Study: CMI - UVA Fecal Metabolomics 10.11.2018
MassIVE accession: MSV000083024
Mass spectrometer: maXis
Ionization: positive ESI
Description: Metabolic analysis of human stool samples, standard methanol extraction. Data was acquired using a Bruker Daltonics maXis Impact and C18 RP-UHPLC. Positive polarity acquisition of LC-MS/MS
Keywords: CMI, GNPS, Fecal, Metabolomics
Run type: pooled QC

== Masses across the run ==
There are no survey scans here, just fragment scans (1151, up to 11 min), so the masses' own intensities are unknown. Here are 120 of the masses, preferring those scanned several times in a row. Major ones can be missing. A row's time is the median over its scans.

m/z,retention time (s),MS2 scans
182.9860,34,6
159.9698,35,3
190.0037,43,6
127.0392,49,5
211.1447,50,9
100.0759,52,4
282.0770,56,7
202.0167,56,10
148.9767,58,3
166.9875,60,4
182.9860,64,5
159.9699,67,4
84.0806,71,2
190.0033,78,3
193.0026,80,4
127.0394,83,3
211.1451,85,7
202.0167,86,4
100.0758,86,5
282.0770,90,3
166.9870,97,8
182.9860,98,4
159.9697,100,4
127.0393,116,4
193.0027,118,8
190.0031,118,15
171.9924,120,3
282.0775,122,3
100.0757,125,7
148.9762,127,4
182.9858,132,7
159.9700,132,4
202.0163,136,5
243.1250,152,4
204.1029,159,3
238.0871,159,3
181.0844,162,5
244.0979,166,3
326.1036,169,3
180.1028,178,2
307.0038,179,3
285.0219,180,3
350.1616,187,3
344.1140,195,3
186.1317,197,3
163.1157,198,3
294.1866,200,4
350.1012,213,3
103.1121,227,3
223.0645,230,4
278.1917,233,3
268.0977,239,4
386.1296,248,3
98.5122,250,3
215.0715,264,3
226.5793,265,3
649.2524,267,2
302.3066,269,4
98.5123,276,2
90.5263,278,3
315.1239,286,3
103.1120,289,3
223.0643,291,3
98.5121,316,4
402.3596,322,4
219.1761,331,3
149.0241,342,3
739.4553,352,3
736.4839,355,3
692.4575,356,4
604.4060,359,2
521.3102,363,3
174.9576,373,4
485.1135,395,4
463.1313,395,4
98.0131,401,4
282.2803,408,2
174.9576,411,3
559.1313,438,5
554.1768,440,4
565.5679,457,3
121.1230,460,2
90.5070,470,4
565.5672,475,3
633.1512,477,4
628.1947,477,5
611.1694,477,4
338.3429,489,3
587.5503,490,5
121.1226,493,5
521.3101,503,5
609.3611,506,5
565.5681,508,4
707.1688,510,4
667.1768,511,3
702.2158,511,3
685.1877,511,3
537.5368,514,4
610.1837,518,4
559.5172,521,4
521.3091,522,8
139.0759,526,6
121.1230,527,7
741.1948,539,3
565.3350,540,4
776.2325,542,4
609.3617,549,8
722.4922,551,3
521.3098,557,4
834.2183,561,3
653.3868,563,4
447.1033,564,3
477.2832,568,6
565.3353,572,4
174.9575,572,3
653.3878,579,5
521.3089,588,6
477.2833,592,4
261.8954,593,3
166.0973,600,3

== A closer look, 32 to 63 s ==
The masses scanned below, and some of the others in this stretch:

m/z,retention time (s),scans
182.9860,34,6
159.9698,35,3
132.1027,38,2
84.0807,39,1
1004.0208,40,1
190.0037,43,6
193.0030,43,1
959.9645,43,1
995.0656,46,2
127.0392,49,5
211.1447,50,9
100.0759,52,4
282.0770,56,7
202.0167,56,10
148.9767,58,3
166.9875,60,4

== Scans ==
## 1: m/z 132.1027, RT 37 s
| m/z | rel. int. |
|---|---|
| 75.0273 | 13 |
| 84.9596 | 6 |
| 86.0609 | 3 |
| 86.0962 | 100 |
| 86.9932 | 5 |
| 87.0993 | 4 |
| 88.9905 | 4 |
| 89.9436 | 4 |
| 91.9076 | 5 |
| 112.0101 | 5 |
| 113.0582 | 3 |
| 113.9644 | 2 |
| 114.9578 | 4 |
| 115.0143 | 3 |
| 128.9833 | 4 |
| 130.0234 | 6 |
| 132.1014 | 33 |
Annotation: C6H14NO2+; most likely C6H13NO2 as [M+H]+. No structure assigned.
Peak assignments:
m/z 86.0962 C5H12N+ (loss of CH2O2)
m/z 132.1014 C6H14NO2+ (precursor)
Possible structures for C6H13NO2 [M+H]+ (probability):
Leucine, CC(C)CC(N)C(=O)O 11%
Isoleucine, CCC(C)C(N)C(=O)O 4%
3-aminopentan-3-yl formate, CCC(N)(CC)OC=O 3%
something else 82%

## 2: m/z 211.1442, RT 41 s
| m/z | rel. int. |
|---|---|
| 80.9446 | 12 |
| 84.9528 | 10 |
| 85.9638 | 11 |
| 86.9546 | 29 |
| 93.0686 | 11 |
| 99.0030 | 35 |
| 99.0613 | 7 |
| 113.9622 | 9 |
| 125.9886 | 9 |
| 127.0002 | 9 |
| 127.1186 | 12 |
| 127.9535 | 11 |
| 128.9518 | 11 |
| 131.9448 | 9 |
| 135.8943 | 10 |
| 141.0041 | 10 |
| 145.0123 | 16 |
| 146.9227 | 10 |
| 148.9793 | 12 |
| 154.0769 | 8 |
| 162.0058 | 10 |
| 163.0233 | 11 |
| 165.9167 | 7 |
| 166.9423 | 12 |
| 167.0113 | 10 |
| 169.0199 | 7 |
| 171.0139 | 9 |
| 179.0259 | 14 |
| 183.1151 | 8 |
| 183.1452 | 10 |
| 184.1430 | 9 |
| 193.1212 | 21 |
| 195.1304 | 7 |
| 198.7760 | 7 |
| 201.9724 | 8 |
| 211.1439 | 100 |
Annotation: Best ion formula, uncertain: C11H19N2O2+. This ion alone may not settle the call. Some main peaks are unassigned, so the spectrum may be mixed.

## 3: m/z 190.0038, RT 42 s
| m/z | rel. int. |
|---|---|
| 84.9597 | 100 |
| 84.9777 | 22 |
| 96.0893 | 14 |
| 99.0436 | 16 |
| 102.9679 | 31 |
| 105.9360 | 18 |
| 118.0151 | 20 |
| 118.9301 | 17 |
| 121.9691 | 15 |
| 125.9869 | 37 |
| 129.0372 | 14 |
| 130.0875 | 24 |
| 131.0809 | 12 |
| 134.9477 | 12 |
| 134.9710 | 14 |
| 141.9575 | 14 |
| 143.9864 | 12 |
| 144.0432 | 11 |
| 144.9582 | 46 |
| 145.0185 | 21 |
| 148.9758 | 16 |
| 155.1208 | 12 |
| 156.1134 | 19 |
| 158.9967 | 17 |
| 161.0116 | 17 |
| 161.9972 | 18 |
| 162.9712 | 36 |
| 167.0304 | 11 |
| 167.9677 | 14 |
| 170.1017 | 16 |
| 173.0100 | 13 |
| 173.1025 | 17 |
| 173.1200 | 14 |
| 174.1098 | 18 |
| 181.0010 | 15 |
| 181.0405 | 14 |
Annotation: Mass differences fit CH2O2 + H2O to 125.9869.

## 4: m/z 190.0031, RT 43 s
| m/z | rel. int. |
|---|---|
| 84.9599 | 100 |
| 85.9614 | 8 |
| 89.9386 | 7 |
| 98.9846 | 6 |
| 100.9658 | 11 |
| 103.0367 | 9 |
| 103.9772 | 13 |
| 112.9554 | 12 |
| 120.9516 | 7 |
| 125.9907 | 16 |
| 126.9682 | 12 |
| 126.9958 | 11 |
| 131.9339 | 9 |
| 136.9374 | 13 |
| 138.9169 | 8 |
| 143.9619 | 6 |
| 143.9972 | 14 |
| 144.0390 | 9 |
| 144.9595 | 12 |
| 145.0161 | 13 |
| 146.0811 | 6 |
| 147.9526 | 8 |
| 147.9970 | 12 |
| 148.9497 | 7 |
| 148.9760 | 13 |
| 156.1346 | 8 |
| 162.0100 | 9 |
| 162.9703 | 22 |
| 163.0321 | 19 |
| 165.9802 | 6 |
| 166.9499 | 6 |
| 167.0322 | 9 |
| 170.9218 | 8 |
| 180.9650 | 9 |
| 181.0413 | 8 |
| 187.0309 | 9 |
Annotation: Mass differences fit CH2O2 to 143.9972.

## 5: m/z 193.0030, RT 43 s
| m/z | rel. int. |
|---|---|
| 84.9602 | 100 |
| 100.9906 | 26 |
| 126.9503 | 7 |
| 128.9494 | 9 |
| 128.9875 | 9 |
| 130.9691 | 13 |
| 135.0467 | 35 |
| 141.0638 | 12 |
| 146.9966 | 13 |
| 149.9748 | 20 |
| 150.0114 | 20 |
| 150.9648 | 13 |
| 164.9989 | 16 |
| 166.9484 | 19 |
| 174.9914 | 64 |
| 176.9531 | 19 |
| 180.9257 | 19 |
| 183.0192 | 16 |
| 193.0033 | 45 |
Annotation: Mass differences fit H2O to 174.9914, CH2O2 to 146.9966.

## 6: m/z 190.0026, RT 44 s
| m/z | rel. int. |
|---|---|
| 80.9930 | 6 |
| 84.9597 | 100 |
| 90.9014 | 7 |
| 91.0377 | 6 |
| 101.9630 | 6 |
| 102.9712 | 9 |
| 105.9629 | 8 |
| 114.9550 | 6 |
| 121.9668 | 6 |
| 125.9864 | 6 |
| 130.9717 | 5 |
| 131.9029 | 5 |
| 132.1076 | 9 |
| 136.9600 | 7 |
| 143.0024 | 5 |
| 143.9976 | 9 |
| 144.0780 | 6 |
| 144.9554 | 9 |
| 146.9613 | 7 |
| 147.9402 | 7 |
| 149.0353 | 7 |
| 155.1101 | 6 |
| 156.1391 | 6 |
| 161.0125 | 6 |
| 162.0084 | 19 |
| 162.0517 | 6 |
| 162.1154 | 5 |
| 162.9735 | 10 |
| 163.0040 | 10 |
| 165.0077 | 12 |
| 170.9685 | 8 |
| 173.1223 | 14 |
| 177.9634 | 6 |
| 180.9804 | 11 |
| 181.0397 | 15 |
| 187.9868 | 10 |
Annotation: Mass differences fit CO to 162.0084.

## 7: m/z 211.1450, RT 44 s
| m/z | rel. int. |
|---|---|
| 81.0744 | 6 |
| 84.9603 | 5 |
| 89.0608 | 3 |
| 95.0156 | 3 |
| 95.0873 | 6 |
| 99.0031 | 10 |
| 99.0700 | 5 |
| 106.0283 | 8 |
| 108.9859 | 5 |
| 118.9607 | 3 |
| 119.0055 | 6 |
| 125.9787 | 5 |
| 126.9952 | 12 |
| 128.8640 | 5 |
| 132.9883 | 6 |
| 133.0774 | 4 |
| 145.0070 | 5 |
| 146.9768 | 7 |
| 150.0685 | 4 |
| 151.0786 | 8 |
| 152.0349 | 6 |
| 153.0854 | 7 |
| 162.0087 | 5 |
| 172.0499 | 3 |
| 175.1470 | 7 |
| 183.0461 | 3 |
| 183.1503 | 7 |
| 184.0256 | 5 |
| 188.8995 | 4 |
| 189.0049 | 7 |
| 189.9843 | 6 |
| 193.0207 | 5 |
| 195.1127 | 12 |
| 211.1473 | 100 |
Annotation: Mass differences fit CO to 183.1503.

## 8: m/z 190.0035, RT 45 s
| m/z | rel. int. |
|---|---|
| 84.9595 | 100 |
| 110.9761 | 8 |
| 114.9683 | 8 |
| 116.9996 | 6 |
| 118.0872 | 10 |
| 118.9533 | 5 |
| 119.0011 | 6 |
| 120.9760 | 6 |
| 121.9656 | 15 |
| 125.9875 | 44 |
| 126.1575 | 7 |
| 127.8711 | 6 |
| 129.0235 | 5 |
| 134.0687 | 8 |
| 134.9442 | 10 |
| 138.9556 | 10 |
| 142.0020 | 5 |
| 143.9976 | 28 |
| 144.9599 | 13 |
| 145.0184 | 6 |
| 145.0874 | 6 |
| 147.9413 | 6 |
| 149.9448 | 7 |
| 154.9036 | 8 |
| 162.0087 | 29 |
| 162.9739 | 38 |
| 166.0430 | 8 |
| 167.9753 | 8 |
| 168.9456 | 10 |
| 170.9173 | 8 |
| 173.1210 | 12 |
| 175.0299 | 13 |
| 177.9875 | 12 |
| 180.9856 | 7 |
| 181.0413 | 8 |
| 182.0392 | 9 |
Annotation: Mass differences fit CO to 162.0087, CH2O2 to 143.9976, CH2O2 + H2O to 125.9875.

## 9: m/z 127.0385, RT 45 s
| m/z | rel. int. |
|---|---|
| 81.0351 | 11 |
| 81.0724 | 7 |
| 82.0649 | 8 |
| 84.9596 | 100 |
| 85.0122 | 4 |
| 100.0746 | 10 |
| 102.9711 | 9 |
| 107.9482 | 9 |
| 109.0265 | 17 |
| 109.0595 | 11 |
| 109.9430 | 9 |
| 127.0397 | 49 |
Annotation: Best ion formula, uncertain: C6H7O3+. This scan alone may not settle the call.

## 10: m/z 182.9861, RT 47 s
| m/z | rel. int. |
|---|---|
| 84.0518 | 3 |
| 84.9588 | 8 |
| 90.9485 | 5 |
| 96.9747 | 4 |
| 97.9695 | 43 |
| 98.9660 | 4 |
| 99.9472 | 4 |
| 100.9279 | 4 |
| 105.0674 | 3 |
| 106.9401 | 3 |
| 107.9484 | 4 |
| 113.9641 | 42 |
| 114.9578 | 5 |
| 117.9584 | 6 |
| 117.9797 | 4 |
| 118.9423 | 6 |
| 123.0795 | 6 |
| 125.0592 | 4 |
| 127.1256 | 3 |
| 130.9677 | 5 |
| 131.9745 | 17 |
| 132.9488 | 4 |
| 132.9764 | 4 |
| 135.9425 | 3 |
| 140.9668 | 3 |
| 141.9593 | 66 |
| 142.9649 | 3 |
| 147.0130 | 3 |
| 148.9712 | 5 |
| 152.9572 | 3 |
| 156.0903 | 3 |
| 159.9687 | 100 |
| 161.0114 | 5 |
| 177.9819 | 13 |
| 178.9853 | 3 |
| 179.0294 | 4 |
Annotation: Reads as inorganic or metal-containing ion.

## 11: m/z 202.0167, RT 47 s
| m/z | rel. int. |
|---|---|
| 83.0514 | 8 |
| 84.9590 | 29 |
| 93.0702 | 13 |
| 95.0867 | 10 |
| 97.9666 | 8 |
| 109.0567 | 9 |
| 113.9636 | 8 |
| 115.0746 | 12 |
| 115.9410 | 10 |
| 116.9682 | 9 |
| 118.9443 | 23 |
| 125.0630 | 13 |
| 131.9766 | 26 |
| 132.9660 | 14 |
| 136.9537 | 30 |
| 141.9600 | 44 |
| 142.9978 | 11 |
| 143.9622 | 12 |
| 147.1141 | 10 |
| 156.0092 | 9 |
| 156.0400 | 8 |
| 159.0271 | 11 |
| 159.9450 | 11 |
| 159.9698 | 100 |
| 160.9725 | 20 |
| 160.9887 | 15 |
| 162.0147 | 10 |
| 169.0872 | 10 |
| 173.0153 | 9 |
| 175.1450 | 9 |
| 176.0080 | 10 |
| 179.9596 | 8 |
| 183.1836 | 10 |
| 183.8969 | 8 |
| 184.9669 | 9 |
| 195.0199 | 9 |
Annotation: Mass differences fit C3H6 to 159.9698.

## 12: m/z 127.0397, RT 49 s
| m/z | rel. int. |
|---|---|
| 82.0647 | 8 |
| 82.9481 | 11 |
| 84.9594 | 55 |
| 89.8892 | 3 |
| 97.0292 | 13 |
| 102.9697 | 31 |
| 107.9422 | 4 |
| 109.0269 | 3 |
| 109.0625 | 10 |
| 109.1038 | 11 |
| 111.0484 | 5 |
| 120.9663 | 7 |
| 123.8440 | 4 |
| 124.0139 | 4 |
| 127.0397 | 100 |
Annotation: Best ion formula, uncertain: C6H7O3+. This scan alone may not settle the call.

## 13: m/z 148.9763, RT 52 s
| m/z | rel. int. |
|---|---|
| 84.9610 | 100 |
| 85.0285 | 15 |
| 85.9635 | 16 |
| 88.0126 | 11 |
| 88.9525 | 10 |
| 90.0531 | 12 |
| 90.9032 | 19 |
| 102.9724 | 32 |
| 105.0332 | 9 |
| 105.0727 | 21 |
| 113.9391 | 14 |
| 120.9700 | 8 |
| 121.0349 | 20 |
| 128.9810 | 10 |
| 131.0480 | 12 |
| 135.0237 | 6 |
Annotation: Mass differences fit H2O + NH3 to 113.9391, CH2O2 + H2O to 84.9610.

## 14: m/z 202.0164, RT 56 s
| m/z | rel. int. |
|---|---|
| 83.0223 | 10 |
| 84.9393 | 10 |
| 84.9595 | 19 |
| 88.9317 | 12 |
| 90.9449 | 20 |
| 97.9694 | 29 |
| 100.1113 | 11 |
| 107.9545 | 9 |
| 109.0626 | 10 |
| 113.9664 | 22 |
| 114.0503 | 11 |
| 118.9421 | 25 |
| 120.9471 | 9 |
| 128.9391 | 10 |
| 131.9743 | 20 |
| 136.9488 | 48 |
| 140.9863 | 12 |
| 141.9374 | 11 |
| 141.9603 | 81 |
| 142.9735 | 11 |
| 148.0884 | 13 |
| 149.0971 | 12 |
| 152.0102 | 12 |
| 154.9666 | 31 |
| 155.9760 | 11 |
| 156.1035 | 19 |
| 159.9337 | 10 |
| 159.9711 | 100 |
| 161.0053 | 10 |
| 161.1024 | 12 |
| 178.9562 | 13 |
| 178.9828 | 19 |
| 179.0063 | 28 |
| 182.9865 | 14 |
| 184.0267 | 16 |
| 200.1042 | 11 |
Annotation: No confident match or formula.

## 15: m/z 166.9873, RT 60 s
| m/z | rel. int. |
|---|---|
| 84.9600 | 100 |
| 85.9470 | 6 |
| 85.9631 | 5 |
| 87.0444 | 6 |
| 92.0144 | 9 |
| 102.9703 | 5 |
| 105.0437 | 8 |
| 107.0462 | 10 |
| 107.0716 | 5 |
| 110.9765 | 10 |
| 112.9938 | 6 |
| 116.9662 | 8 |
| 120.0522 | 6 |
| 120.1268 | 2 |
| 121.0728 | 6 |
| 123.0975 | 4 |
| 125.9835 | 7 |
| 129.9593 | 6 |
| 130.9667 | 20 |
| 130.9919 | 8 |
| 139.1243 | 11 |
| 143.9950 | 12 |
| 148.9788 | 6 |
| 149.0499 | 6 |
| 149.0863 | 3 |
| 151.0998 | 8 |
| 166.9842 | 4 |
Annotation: Reads as inorganic or metal-containing ion. This scan alone may not settle the call.

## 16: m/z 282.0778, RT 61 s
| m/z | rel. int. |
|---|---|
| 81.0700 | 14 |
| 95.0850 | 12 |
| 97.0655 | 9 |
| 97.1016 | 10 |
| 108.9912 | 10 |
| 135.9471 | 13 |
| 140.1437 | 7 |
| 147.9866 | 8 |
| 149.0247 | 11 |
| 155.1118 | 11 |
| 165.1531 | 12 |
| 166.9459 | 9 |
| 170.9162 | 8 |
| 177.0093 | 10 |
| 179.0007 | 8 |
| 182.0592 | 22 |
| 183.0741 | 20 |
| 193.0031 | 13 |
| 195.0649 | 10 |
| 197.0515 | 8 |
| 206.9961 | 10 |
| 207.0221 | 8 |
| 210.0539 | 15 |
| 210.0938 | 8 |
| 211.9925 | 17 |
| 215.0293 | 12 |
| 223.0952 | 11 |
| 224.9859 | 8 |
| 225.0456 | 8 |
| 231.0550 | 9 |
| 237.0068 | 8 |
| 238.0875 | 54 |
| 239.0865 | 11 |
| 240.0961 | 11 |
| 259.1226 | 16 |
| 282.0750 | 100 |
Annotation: Mass differences fit CO2 to 238.0875.

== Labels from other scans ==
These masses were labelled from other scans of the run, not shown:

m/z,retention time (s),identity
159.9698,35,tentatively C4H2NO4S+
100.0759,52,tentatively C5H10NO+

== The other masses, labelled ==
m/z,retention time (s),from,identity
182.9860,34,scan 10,probably an inorganic or metal-containing ion
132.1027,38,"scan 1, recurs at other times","probably C6H13NO2 [M+H]+ (perhaps background, or a peak's tail)"
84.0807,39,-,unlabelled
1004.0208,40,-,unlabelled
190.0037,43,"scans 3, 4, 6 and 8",unlabelled
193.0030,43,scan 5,unlabelled
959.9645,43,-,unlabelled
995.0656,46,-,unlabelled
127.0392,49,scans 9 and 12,tentatively C6H7O3+
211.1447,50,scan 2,tentatively C11H19N2O2+ (the spectrum may be mixed)
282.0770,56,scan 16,unlabelled
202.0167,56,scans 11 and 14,unlabelled
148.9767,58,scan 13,unlabelled
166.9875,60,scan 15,probably an inorganic or metal-containing ion